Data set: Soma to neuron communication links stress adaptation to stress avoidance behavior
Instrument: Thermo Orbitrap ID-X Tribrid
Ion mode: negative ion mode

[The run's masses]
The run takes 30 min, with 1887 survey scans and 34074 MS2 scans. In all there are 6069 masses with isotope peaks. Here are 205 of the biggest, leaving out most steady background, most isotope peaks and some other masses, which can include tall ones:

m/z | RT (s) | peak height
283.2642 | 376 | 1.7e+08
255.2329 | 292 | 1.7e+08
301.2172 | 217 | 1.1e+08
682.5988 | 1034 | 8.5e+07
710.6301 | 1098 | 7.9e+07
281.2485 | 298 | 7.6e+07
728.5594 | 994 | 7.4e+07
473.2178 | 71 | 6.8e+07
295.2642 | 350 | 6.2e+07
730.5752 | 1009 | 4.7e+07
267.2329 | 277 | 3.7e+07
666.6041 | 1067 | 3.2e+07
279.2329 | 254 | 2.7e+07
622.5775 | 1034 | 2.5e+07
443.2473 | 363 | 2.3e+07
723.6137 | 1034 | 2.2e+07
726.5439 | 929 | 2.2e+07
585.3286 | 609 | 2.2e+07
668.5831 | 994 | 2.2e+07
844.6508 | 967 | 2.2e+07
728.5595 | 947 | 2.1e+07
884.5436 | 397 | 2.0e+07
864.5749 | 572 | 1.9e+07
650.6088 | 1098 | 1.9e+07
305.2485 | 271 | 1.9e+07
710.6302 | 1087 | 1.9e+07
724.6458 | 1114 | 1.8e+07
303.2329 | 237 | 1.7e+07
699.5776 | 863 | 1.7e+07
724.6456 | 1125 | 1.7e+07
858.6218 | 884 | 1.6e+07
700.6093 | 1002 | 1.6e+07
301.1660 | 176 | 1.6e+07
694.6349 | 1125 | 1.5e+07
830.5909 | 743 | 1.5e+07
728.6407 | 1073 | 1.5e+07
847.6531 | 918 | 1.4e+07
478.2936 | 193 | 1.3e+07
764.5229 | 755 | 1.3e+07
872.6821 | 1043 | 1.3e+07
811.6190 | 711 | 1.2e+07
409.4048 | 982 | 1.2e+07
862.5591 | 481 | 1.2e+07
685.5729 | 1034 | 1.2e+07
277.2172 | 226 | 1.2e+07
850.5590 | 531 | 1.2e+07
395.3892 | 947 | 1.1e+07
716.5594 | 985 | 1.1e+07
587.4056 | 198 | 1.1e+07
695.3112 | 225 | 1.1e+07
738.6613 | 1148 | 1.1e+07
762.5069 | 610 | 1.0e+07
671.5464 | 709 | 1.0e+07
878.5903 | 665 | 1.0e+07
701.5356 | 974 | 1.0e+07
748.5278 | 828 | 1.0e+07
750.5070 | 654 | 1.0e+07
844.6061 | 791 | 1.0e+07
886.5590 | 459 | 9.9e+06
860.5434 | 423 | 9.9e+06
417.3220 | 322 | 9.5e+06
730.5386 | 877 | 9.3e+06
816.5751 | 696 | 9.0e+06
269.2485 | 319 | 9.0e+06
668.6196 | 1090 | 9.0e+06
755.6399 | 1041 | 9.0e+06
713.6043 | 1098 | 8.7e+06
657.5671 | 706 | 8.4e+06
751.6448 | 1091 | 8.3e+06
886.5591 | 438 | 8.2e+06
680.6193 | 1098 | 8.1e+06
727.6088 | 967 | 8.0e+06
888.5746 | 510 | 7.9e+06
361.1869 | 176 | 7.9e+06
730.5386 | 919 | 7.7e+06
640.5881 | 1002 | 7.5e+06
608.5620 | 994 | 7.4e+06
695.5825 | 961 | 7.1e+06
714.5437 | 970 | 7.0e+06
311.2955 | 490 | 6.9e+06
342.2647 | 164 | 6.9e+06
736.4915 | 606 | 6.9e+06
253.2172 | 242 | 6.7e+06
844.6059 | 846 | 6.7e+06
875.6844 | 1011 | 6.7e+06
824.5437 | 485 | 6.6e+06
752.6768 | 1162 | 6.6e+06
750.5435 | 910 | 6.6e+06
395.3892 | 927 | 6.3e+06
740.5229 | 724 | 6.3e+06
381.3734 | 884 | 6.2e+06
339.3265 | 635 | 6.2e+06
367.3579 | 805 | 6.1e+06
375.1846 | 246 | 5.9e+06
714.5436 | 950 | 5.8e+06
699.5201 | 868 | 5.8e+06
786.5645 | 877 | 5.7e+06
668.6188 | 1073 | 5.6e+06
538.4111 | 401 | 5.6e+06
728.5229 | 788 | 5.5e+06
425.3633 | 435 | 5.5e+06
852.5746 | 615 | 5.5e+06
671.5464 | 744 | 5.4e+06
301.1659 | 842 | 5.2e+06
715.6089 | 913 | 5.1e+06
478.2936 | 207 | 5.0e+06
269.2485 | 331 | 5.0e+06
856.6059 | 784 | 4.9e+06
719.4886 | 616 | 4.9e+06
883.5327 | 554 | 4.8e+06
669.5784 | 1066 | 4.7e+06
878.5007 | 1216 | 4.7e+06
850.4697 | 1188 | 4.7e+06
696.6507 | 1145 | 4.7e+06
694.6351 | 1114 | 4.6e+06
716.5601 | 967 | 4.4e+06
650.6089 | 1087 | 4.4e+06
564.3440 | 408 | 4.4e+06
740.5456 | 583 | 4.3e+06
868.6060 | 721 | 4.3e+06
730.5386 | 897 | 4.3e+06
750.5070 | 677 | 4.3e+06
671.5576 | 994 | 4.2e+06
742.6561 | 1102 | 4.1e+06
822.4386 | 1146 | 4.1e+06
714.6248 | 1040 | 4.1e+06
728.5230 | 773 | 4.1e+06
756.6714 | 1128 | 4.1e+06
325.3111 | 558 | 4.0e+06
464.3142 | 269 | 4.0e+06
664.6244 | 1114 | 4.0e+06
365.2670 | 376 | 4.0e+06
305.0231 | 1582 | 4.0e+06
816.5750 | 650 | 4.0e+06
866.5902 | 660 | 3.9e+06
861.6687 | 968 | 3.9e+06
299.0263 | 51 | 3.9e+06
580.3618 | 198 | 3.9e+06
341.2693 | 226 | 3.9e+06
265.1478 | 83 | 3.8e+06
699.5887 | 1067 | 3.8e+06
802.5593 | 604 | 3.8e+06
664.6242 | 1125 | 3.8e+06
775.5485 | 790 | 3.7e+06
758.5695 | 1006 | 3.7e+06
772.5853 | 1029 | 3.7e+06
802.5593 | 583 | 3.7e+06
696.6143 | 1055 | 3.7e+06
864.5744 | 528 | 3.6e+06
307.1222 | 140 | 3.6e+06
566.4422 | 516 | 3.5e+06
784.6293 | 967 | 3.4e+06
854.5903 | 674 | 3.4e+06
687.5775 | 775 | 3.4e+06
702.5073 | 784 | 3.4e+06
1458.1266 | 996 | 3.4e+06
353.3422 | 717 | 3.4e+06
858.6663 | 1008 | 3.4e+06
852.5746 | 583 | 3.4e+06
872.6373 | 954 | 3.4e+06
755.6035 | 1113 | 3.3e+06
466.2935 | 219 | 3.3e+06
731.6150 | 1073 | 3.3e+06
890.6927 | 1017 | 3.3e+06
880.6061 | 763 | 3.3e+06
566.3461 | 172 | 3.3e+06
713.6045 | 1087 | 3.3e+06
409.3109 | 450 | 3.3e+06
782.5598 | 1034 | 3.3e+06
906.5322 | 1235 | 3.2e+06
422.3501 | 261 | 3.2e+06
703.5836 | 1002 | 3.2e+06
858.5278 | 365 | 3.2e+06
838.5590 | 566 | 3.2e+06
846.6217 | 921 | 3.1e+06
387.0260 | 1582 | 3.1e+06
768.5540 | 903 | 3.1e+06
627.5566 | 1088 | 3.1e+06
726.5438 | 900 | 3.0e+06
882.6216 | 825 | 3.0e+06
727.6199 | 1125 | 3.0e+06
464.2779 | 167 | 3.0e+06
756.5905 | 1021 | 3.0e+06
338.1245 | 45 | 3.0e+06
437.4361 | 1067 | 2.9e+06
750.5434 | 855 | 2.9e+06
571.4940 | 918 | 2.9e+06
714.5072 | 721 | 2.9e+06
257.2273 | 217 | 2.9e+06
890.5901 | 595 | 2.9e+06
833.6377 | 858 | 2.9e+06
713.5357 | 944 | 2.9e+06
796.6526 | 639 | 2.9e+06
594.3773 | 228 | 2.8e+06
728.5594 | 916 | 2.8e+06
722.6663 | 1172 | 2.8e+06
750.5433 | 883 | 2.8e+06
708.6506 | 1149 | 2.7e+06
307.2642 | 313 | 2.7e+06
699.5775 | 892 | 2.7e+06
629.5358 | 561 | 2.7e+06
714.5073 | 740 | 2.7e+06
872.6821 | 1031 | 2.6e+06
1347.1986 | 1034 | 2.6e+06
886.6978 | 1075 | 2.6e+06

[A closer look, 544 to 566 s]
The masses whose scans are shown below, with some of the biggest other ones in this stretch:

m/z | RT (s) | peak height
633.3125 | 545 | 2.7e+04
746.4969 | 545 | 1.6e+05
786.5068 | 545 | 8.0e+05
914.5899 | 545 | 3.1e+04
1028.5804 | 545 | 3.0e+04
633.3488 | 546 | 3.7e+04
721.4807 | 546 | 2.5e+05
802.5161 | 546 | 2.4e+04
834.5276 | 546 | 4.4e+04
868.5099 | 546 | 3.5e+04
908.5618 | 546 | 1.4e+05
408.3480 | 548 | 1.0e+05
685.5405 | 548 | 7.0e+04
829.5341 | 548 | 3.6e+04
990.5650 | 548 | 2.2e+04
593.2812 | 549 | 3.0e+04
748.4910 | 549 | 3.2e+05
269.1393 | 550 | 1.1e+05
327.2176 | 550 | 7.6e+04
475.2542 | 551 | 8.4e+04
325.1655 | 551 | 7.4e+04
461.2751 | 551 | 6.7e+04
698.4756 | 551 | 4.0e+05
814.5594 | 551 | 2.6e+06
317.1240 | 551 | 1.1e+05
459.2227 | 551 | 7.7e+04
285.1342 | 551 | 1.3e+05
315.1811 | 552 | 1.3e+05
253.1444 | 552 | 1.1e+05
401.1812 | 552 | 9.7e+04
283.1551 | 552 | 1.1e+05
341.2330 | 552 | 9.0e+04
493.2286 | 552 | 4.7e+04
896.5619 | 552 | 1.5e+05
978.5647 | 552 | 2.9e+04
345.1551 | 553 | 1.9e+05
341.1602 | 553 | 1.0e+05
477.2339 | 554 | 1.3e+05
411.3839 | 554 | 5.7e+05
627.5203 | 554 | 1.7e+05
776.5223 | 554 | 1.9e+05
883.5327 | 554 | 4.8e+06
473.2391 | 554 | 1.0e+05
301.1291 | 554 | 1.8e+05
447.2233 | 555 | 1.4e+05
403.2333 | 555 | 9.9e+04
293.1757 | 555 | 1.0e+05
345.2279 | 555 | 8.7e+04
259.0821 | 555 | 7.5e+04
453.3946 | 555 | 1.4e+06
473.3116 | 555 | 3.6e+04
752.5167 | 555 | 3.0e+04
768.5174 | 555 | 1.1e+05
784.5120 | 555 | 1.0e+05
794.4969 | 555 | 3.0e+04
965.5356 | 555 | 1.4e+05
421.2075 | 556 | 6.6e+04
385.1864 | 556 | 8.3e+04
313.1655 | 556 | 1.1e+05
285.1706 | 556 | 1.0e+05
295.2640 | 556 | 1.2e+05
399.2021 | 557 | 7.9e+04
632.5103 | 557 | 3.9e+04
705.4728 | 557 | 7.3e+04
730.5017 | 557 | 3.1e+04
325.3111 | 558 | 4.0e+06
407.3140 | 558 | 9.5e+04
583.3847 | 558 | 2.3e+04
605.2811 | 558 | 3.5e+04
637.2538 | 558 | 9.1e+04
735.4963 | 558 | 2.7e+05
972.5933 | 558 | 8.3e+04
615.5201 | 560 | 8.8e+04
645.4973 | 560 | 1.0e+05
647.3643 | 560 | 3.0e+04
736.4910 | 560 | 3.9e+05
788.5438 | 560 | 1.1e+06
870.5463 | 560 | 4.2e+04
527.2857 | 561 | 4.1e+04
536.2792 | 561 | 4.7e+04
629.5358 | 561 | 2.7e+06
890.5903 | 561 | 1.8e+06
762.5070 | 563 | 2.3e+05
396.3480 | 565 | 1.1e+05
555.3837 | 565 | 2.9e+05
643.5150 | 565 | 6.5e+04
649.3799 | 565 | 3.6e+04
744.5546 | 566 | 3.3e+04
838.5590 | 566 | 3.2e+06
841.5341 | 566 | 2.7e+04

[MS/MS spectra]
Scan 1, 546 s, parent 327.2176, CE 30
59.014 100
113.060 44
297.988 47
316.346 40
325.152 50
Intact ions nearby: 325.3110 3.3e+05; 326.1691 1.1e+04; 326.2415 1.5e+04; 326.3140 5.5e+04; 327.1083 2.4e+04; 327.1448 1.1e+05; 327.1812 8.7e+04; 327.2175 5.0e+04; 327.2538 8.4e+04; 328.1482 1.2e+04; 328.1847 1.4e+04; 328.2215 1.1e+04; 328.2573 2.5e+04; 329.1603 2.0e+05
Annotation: Ion formula probably C18H31O5-. Estimated probability 0.53. The spectrum may be mixed.
Fragment ions:
- 113.060 C6H9O2-
- 59.014 C2H3O2-

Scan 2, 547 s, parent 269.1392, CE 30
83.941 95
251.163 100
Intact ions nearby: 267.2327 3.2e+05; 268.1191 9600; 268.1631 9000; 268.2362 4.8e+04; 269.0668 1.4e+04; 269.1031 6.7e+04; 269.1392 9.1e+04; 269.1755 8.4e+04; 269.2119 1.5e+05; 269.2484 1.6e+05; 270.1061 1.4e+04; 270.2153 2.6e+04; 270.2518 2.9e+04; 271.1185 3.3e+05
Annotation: Ion formula probably C14H21O5-. A better scan would help confirm this. The spectrum may be mixed.

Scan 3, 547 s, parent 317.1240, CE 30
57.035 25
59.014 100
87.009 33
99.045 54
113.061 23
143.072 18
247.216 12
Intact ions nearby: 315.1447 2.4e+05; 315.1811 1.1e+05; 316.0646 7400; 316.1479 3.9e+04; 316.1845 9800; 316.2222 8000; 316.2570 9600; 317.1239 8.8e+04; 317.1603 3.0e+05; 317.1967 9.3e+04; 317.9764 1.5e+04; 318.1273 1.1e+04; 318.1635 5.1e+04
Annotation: Ion formula probably C14H21O8-. Estimated probability 0.57. The spectrum may be mixed.
Fragment ions:
- 143.072 C7H11O3-
- 113.061 C6H9O2-
- 99.045 C5H7O2-
- 87.009 C3H3O3-
- 59.014 C2H3O2-
- 57.035 C3H5O-

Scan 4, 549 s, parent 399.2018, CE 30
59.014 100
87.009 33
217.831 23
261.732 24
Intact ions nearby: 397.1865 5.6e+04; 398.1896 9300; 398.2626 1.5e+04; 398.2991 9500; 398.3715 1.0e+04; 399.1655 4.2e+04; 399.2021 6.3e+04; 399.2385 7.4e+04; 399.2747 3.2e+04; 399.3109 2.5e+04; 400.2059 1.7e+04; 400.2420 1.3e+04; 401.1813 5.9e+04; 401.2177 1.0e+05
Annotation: Composition C20H31O8-; not identified further. Estimated probability 0.92.
Fragment ions:
- 87.009 C3H3O3-
- 59.014 C2H3O2-

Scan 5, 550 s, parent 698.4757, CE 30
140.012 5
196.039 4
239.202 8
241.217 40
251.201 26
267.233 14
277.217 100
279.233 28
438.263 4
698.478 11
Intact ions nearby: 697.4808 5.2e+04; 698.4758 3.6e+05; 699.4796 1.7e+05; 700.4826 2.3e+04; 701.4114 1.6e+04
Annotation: PE 33:3, C38H70NO8P, [M-H]-; phosphatidylethanolamine by its class-specific fragments.
Fragment ions:
- 698.478 C38H69NO8P- (precursor)
- 438.263 C20H41NO7P-
- 279.233 C18H31O2-
- 277.217 C18H29O2-
- 267.233 C17H31O2-
- 251.201 C16H27O2-
- 241.217 C15H29O2-
- 239.202 C15H27O2-
- 196.039 C5H11NO5P-
- 140.012 C2H7NO4P-

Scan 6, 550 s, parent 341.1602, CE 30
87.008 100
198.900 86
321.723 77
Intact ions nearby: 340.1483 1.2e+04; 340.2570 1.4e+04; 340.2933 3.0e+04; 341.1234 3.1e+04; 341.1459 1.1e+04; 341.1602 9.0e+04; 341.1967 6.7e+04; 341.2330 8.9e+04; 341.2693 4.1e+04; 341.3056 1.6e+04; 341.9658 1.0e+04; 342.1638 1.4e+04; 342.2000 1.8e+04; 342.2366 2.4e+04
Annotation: Ion formula probably C17H25O7-. The spectrum may be mixed.

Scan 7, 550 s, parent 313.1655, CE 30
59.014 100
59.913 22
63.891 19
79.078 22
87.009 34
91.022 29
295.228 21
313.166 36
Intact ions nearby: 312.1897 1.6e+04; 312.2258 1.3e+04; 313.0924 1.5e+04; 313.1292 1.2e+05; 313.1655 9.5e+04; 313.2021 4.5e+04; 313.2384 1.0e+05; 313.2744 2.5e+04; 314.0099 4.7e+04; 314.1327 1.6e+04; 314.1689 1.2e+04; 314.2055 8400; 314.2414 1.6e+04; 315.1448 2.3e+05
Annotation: Ion formula probably C16H25O6-. A better scan would help confirm this. Estimated probability 0.82. The spectrum may be mixed.
Fragment ions:
- 313.166 C16H25O6- (precursor)
- 87.009 C3H3O3-
- 59.014 C2H3O2-

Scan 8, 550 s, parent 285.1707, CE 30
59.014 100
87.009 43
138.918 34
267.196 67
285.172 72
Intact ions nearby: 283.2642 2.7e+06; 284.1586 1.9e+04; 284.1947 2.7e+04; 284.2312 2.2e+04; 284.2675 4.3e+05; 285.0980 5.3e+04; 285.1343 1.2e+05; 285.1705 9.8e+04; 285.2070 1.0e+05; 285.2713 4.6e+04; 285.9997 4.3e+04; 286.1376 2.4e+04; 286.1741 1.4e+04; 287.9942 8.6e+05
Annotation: Ion formula probably C15H25O5-. Estimated probability 0.62. The spectrum may be mixed.
Fragment ions:
- 285.172 C15H25O5- (precursor)
- 87.009 C3H3O3-
- 59.014 C2H3O2-

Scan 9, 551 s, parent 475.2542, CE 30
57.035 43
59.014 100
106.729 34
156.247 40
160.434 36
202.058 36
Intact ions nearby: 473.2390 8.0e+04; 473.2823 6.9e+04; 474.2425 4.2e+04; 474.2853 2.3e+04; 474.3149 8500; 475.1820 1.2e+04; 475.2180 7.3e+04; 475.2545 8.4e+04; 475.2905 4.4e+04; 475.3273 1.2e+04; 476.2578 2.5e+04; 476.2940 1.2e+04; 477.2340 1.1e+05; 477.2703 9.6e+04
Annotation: Ion formula probably C23H39O10-. A better scan would help confirm this. Much of the strong signal is not assigned to this ion. The spectrum may be mixed.

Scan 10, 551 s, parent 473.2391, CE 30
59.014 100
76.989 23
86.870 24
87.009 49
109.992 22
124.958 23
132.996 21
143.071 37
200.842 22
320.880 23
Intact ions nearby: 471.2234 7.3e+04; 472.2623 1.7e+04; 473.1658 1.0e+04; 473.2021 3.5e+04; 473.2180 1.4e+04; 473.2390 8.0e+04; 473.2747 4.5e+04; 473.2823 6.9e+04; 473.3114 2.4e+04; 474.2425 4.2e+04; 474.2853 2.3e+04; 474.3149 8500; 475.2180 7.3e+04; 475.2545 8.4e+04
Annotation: Ion formula probably C23H37O10-. A better scan would help confirm this. Estimated probability 0.71. The spectrum may be mixed.
Fragment ions:
- 143.071 C7H11O3-
- 87.009 C3H3O3-
- 59.014 C2H3O2-

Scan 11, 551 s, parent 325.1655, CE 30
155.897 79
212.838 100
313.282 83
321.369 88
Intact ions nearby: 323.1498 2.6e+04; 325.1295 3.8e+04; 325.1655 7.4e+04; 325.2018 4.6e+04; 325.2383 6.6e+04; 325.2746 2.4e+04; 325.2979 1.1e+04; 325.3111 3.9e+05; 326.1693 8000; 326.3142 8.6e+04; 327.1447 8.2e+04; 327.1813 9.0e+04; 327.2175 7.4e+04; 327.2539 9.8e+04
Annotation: Ion formula probably C17H25O6-. Another ion of the same compound would help confirm this. The spectrum may be mixed.

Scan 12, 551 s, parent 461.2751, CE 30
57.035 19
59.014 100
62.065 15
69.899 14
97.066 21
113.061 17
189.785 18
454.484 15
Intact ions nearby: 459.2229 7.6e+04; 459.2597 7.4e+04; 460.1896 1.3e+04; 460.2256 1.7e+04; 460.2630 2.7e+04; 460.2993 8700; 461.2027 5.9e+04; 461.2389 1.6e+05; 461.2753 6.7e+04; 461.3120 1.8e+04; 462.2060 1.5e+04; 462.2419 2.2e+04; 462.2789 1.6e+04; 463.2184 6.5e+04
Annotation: Formula candidates: C23H41O9-, score 0.86. Assuming C23H41O9-: assigned product ions: 113.061 C6H9O2-, 97.066 C6H9O-, 59.014 C2H3O2-, 57.035 C3H5O-. The spectrum may be mixed.

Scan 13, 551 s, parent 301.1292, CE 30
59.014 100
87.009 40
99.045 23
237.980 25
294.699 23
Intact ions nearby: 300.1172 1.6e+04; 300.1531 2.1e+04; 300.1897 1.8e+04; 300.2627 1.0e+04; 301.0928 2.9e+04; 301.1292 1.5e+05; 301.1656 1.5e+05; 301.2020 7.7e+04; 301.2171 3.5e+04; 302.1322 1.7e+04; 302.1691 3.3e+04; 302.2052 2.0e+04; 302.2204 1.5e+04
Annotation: Ion formula probably C14H21O7-. Estimated probability 0.84. The spectrum may be mixed.
Fragment ions:
- 99.045 C5H7O2-
- 87.009 C3H3O3-
- 59.014 C2H3O2-

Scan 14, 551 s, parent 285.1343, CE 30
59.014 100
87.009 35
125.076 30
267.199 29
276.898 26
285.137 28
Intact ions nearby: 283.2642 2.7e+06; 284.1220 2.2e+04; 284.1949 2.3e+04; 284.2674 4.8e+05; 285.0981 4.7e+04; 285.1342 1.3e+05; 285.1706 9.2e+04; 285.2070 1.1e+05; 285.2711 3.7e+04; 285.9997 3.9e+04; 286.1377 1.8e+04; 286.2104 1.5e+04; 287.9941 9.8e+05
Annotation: Ion formula probably C14H21O6-. Estimated probability 0.84. The spectrum may be mixed.
Fragment ions:
- 285.137 C14H21O6- (precursor)
- 87.009 C3H3O3-
- 59.014 C2H3O2-

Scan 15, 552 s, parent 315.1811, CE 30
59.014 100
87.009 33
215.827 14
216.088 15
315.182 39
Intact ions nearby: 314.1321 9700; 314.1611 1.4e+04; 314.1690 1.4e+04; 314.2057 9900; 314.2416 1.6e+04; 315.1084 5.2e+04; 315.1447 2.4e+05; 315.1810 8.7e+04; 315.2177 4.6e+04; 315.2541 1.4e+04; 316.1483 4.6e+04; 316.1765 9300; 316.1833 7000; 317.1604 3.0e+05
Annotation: Ion formula probably C16H27O6-. Estimated probability 0.88. The spectrum may be mixed.
Fragment ions:
- 315.182 C16H27O6- (precursor)
- 87.009 C3H3O3-
- 59.014 C2H3O2-

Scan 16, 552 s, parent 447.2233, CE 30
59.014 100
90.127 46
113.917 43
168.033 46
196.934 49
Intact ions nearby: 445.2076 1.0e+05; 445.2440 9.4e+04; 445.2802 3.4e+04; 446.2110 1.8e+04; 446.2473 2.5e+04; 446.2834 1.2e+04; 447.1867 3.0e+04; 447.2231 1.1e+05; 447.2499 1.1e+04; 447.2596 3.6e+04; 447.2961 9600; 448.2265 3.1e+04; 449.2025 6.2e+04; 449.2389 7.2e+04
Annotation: Composition C21H35O10-; not identified further. A better scan would help confirm this. Much of the strong signal is not assigned to this ion.

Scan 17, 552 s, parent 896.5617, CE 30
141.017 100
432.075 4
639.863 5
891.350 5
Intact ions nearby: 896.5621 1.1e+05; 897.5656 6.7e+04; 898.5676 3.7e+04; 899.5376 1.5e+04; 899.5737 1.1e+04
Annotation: Ion formula probably C48H83NO12P-. Another ion of the same compound would help confirm this. Much of the strong signal is not assigned to this ion.

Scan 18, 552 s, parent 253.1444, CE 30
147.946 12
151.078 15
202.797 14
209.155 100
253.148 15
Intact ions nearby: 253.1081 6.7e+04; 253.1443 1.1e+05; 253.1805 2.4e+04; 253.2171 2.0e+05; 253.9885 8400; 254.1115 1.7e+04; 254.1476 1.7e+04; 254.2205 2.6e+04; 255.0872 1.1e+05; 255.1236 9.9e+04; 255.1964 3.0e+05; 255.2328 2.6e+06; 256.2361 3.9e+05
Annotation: C14H21O4-; most likely C14H22O4 as [M-H]-. No structure assigned. Estimated probability 0.79. The spectrum may be mixed.
Structure candidates for C14H22O4 [M-H]-, most likely first:
- C=C1C(=O)OC(CCCCCCCC)C1C(=O)O: 0.26
- none of these: 0.74
Fragment ions:
- 209.155 C13H21O2- (CO2 lost)

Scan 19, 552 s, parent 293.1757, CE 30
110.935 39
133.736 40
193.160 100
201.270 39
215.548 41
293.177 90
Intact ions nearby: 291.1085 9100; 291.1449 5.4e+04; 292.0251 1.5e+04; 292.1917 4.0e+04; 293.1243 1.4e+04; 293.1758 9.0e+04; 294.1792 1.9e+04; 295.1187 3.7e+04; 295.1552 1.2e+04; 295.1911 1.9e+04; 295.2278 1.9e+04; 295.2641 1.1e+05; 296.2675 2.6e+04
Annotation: Composition C17H25O4-; not identified further. A better scan would help confirm this.

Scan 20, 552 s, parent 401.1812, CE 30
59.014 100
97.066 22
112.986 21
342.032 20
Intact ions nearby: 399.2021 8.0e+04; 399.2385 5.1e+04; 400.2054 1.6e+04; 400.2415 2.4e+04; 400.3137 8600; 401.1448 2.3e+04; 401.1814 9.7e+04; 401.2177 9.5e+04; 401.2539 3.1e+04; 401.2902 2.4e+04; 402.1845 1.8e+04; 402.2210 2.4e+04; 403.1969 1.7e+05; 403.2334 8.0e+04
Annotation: Ion formula probably C19H29O9-. Estimated probability 0.90. The spectrum may be mixed.
Fragment ions:
- 97.066 C6H9O-
- 59.014 C2H3O2-

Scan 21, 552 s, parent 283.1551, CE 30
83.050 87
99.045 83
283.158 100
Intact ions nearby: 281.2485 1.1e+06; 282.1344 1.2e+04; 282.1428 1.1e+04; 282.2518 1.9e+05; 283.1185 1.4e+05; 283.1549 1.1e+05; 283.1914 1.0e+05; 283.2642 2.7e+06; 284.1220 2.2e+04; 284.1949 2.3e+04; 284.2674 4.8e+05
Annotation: Ion formula probably C15H23O5-. Estimated probability 0.62. The spectrum may be mixed.
Fragment ions:
- 283.158 C15H23O5- (precursor)
- 99.045 C5H7O2-
- 83.050 C5H7O-

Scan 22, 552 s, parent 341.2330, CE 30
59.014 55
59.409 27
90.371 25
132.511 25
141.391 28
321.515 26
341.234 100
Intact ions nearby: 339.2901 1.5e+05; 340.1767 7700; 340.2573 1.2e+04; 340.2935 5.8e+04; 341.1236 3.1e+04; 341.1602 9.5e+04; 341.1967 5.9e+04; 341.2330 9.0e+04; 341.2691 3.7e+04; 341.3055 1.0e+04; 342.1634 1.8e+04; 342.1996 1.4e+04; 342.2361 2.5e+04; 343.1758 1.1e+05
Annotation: Composition C19H33O5-; not identified further. A better scan would help confirm this. The spectrum may be mixed.

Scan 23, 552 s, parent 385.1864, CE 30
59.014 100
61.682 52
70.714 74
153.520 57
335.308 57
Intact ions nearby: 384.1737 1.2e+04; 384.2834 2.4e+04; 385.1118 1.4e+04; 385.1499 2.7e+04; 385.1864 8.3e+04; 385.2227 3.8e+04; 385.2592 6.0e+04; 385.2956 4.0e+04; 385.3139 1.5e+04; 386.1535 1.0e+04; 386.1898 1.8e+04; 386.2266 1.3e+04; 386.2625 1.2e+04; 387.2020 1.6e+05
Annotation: Ion formula probably C19H29O8-. A better scan would help confirm this. Much of the strong signal is not assigned to this ion. The spectrum may be mixed.

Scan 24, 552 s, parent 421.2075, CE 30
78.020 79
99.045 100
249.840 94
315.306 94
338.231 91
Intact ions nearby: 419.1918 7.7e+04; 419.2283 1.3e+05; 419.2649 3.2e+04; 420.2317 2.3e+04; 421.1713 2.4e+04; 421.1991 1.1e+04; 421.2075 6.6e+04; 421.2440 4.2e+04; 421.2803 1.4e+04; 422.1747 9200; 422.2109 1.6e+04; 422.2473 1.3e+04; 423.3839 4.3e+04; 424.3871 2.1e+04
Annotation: Ion formula probably C19H33O10-. A better scan would help confirm this. Much of the strong signal is not assigned to this ion. The spectrum may be mixed.

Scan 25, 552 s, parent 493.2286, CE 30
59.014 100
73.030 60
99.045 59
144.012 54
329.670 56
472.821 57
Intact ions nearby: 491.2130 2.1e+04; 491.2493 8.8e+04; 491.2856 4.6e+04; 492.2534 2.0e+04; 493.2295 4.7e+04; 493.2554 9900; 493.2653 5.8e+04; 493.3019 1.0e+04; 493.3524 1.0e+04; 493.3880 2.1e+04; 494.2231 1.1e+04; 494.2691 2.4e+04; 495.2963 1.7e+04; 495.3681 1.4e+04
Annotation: Composition C22H37O12-; not identified further. Another ion of the same compound would help confirm this. Estimated probability 0.92.
Fragment ions:
- 99.045 C5H7O2-
- 73.030 C3H5O2-
- 59.014 C2H3O2-

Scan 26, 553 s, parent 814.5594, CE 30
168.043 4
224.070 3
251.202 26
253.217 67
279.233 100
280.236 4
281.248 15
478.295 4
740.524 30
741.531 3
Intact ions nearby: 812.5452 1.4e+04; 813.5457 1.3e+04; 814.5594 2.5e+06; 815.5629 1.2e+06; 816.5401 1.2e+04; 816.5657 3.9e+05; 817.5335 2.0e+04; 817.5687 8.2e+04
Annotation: The fragments point to phosphatidylcholine: PC 16:1_18:2, C42H78NO8P, [M+CH3COO]-.
Fragment ions:
- 740.524 C41H75NO8P- (C3H6O2 lost)
- 478.295 C23H45NO7P-
- 281.248 C18H33O2-
- 279.233 C18H31O2-
- 253.217 C16H29O2-
- 251.202 C16H27O2-
- 168.043 C4H11NO4P-

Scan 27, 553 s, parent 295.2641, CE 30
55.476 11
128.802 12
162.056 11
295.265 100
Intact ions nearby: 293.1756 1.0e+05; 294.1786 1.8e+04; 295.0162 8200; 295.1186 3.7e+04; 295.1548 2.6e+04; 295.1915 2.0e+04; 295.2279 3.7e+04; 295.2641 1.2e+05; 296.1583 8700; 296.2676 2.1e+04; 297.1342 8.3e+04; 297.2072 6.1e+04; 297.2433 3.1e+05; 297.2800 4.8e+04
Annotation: Ion formula probably C19H35O2-. A better scan would help confirm this. The spectrum may be mixed.

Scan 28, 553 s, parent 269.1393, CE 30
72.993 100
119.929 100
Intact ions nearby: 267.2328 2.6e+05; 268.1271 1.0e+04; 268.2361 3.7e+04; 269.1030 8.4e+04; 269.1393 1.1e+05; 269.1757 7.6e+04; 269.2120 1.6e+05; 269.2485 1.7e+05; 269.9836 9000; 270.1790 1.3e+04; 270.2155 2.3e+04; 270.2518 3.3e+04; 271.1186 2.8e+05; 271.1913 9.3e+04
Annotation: Ion formula probably C14H21O5-. A better scan would help confirm this. Estimated probability 0.87. The spectrum may be mixed.
Fragment ions:
- 72.993 C2HO3-

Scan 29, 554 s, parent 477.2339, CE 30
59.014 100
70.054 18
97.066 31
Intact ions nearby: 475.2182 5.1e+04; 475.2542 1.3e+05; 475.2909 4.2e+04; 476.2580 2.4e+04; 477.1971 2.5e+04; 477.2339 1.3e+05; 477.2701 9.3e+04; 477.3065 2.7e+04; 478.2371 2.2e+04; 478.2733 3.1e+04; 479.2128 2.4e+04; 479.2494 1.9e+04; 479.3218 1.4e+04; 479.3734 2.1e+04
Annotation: Ion formula probably C22H37O11-. A better scan would help confirm this. Estimated probability 0.80. The spectrum may be mixed.
Fragment ions:
- 97.066 C6H9O-
- 59.014 C2H3O2-

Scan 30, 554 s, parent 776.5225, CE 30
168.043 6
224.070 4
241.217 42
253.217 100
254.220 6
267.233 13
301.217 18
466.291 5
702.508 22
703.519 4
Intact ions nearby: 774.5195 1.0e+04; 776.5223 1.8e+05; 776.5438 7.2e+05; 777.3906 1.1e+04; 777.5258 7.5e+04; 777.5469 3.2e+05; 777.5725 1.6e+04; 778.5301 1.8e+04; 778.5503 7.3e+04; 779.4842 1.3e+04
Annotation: Appears at about the same time as scan 26, and the two masses fit one molecule, C42H78NO8P, as [M+CH3COO]- there and [M+Na-2H]- here. From this scan alone: C44H75NO8P-; most likely C44H76NO8P as [M-H]-. No structure assigned. Estimated probability 0.95.
Fragment ions:
- 301.217 C20H29O2-
- 267.233 C17H31O2-
- 253.217 C16H29O2-
- 241.217 C15H29O2-
- 224.070 C7H15NO5P-
- 168.043 C4H11NO4P-

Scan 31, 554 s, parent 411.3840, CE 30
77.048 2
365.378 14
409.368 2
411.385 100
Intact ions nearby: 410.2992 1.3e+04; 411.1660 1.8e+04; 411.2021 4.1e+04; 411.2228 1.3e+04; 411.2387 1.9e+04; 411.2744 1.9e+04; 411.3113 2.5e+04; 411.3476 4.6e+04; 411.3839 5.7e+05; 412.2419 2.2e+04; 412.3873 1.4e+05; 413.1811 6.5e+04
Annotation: Composition C26H51O3-; not identified further. Estimated probability 0.99. Likely class: Fatty Acyls.
Fragment ions:
- 411.385 C26H51O3- (precursor)
- 365.378 C25H49O- (CH2O2 lost)

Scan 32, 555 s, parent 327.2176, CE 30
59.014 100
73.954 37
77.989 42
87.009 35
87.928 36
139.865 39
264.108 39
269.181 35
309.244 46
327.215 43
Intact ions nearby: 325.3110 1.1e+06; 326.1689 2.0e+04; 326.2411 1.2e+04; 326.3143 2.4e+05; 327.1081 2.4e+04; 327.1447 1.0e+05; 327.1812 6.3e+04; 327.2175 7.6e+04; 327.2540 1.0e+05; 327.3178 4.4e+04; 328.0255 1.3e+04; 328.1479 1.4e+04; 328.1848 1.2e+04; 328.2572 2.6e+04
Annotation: Ion formula probably C18H31O5-. A better scan would help confirm this. The spectrum may be mixed.

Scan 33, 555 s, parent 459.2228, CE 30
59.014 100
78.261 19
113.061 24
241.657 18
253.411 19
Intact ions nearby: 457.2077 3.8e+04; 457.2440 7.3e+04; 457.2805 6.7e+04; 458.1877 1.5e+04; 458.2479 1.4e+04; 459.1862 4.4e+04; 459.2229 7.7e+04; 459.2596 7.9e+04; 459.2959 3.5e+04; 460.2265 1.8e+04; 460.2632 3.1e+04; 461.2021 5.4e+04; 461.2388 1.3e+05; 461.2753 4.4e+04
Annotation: Ion formula probably C22H35O10-. Another ion of the same compound would help confirm this. Estimated probability 0.82. The spectrum may be mixed.
Fragment ions:
- 113.061 C6H9O2-
- 59.014 C2H3O2-

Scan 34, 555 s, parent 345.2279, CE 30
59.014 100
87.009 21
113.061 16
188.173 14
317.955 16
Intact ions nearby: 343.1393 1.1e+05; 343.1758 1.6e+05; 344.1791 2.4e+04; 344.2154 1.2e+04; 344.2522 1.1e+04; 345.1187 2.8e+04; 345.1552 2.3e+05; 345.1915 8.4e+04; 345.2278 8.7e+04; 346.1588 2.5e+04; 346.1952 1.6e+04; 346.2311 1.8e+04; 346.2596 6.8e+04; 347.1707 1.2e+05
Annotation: Composition C18H33O6-; not identified further. Estimated probability 0.99.
Fragment ions:
- 113.061 C6H9O2-
- 87.009 C3H3O3-
- 59.014 C2H3O2-

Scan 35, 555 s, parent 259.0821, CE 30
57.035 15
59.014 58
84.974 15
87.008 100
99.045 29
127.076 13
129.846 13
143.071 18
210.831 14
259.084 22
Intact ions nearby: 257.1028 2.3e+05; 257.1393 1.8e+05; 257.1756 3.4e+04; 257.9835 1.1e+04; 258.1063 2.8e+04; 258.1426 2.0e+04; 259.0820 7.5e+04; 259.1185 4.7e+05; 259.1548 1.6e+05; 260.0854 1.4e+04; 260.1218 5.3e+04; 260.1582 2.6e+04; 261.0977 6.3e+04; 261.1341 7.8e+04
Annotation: Composition C11H15O7-; not identified further. A better scan would help confirm this. Estimated probability 0.98. The spectrum may be mixed.
Fragment ions:
- 259.084 C11H15O7- (precursor)
- 143.071 C7H11O3-
- 127.076 C7H11O2-
- 99.045 C5H7O2-
- 87.008 C3H3O3-
- 59.014 C2H3O2-
- 57.035 C3H5O-

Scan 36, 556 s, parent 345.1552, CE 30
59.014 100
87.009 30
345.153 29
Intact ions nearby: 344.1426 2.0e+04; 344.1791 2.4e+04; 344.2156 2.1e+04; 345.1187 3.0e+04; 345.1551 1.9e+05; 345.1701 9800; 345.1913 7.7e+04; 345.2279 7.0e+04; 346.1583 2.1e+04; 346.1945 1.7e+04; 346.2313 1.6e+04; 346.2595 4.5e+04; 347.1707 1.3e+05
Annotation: Composition C16H25O8-; not identified further. A better scan would help confirm this. Estimated probability 0.95. The spectrum may be mixed.
Fragment ions:
- 345.153 C16H25O8- (precursor)
- 87.009 C3H3O3-
- 59.014 C2H3O2-

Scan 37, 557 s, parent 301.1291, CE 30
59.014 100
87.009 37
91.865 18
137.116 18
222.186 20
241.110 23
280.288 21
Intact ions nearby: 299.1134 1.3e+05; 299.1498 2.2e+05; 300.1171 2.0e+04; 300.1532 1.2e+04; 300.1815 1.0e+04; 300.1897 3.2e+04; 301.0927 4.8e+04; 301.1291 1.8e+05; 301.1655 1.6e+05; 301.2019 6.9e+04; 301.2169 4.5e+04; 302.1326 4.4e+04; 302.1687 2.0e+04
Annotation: Ion formula probably C14H21O7-. Estimated probability 0.59. The spectrum may be mixed.
Fragment ions:
- 87.009 C3H3O3-
- 59.014 C2H3O2-

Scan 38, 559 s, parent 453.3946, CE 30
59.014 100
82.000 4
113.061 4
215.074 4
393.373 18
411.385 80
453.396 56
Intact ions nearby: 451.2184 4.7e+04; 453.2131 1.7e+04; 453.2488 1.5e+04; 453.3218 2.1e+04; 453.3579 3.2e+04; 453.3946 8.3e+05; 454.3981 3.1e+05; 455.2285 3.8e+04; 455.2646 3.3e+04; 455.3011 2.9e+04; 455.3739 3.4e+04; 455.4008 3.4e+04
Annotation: Composition C28H53O4-; not identified further. Estimated probability 1.00.
Fragment ions:
- 453.396 C28H53O4- (precursor)
- 411.385 C26H51O3- (C2H2O lost)
- 393.373 C26H49O2- (C2H4O2 lost)
- 59.014 C2H3O2-

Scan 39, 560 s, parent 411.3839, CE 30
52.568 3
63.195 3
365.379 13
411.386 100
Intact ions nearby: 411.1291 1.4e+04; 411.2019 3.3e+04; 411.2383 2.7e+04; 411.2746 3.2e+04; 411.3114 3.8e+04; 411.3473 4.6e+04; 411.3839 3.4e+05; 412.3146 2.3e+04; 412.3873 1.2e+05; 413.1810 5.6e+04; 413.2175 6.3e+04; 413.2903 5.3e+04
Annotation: Appears at about the same time as scan 38, whose fragments include this mass, so it may be a piece formed before the scan. Going by this scan only: Composition C26H51O3-; not identified further. A better scan would help confirm this. Estimated probability 0.97.
Fragment ions:
- 411.386 C26H51O3- (precursor)
- 365.379 C25H49O- (CH2O2 lost)

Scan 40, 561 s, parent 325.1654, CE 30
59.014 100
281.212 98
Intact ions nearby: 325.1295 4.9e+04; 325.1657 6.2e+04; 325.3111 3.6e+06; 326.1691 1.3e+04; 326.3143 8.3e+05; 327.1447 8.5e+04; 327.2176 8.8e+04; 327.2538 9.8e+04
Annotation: Composition C17H25O6-; not identified further. Another ion of the same compound would help confirm this. Estimated probability 0.93.
Fragment ions:
- 59.014 C2H3O2-

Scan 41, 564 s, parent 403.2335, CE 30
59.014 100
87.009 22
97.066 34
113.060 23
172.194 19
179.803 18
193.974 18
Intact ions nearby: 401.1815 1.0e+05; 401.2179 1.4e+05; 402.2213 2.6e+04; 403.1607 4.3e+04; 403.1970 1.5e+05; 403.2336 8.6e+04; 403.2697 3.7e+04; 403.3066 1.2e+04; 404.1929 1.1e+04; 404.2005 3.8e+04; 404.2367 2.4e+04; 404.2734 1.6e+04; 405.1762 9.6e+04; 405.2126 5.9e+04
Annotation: Composition C20H35O8-; not identified further. Estimated probability 0.98.
Fragment ions:
- 113.060 C6H9O2-
- 97.066 C6H9O-
- 87.009 C3H3O3-
- 59.014 C2H3O2-

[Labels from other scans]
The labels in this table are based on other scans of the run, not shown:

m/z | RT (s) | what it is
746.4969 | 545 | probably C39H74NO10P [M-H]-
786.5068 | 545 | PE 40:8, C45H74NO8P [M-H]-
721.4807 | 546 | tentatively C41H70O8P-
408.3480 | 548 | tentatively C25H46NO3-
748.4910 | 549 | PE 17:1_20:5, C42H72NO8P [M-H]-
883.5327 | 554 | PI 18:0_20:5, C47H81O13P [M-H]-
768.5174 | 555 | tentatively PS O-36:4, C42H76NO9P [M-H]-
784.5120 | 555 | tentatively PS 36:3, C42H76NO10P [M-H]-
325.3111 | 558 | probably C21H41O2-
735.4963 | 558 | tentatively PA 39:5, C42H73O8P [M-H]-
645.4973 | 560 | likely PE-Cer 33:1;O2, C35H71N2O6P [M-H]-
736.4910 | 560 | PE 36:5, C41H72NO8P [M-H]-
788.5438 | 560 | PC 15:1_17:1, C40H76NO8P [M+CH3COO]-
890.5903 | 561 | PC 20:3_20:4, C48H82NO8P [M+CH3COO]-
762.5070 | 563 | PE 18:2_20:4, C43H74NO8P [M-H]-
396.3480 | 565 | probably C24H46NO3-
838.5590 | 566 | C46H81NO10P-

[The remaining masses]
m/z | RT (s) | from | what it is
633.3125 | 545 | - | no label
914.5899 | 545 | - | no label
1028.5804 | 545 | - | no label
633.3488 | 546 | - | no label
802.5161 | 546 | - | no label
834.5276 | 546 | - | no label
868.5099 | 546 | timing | probably [M-H+CH3COONa]- of the molecule that gives 786.5068 (PE 40:8)
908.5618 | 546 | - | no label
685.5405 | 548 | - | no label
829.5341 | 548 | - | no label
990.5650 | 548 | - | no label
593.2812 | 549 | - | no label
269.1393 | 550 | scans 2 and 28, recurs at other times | tentatively C14H21O5- (the spectrum may be mixed) (perhaps background, or a peak's tail)
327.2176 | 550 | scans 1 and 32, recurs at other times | tentatively C18H31O5- (the spectrum may be mixed) (perhaps background, or a peak's tail)
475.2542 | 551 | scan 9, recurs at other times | tentatively C23H39O10- (the spectrum may be mixed) (perhaps background, or a peak's tail)
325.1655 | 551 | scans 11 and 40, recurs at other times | tentatively C17H25O6- (the spectrum may be mixed) (perhaps background, or a peak's tail)
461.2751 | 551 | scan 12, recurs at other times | no label (perhaps background, or a peak's tail)
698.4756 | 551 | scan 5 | PE 33:3, C38H70NO8P [M-H]-
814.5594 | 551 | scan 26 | PC 16:1_18:2, C42H78NO8P [M+CH3COO]-
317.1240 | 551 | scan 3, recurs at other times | tentatively C14H21O8- (the spectrum may be mixed) (perhaps background, or a peak's tail)
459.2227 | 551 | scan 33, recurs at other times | tentatively C22H35O10- (the spectrum may be mixed) (perhaps background, or a peak's tail)
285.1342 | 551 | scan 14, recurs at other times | tentatively C14H21O6- (the spectrum may be mixed) (perhaps background, or a peak's tail)
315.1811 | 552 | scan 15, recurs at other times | tentatively C16H27O6- (the spectrum may be mixed) (perhaps background, or a peak's tail)
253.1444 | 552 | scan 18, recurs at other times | probably C14H22O4 [M-H]- (the spectrum may be mixed) (perhaps background, or a peak's tail)
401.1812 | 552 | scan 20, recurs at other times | tentatively C19H29O9- (the spectrum may be mixed) (perhaps background, or a peak's tail)
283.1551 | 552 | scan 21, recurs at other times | tentatively C15H23O5- (the spectrum may be mixed) (perhaps background, or a peak's tail)
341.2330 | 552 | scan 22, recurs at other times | probably C19H33O5- (the spectrum may be mixed) (perhaps background, or a peak's tail)
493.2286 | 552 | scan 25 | probably C22H37O12-
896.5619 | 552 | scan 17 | tentatively C48H83NO12P- (the spectrum may be mixed)
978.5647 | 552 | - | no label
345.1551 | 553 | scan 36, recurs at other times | probably C16H25O8- (the spectrum may be mixed) (perhaps background, or a peak's tail)
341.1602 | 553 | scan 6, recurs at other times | tentatively C17H25O7- (the spectrum may be mixed) (perhaps background, or a peak's tail)
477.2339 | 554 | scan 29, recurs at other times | tentatively C22H37O11- (the spectrum may be mixed) (perhaps background, or a peak's tail)
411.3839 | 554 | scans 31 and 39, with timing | C26H51O3-, probably an in-source fragment of the molecule that gives 453.3946 (C28H53O4-)
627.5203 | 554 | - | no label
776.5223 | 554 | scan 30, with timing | probably C44H76NO8P [M-H]-, though it may just be [M+Na-2H]- of the molecule that gives 814.5594 (PC 16:1_18:2)
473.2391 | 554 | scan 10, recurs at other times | tentatively C23H37O10- (the spectrum may be mixed) (perhaps background, or a peak's tail)
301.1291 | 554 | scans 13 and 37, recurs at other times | tentatively C14H21O7- (the spectrum may be mixed) (perhaps background, or a peak's tail)
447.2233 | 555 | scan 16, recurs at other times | probably C21H35O10- (the spectrum may be mixed) (perhaps background, or a peak's tail)
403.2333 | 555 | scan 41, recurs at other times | C20H35O8- (perhaps background, or a peak's tail)
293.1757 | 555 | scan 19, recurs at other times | probably C17H25O4- (perhaps background, or a peak's tail)
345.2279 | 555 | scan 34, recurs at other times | C18H33O6- (perhaps background, or a peak's tail)
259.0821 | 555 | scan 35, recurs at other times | probably C11H15O7- (the spectrum may be mixed) (perhaps background, or a peak's tail)
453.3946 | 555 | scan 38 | C28H53O4-
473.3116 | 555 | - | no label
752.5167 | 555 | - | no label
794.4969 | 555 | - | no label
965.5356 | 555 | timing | probably [M-H+CH3COONa]- of the molecule that gives 883.5327 (PI 18:0_20:5)
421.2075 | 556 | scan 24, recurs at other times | tentatively C19H33O10- (the spectrum may be mixed) (perhaps background, or a peak's tail)
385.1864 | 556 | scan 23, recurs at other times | tentatively C19H29O8- (the spectrum may be mixed) (perhaps background, or a peak's tail)
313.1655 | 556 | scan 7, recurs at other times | tentatively C16H25O6- (the spectrum may be mixed) (perhaps background, or a peak's tail)
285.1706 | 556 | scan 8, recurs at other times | tentatively C15H25O5- (the spectrum may be mixed) (perhaps background, or a peak's tail)
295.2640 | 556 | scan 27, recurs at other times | tentatively C19H35O2- (the spectrum may be mixed) (perhaps background, or a peak's tail)
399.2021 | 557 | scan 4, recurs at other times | C20H31O8- (perhaps background, or a peak's tail)
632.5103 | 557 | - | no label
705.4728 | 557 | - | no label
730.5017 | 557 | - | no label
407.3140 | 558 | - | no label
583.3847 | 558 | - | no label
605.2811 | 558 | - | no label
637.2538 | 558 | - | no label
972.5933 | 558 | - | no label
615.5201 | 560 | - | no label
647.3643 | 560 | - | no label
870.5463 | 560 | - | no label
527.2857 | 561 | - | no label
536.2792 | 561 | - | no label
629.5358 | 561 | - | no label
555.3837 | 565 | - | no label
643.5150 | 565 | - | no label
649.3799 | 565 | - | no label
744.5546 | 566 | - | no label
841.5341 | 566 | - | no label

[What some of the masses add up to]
- At 545 s, 2 masses probably come from one molecule, PE 40:8 (C45H74NO8P): 786.5068 [M-H]- and 868.5099 [M-H+CH3COONa]-.
- At 554 s, 2 masses probably come from one molecule, PI 18:0_20:5 (C47H81O13P): 883.5327 [M-H]- and 965.5356 [M-H+CH3COONa]-.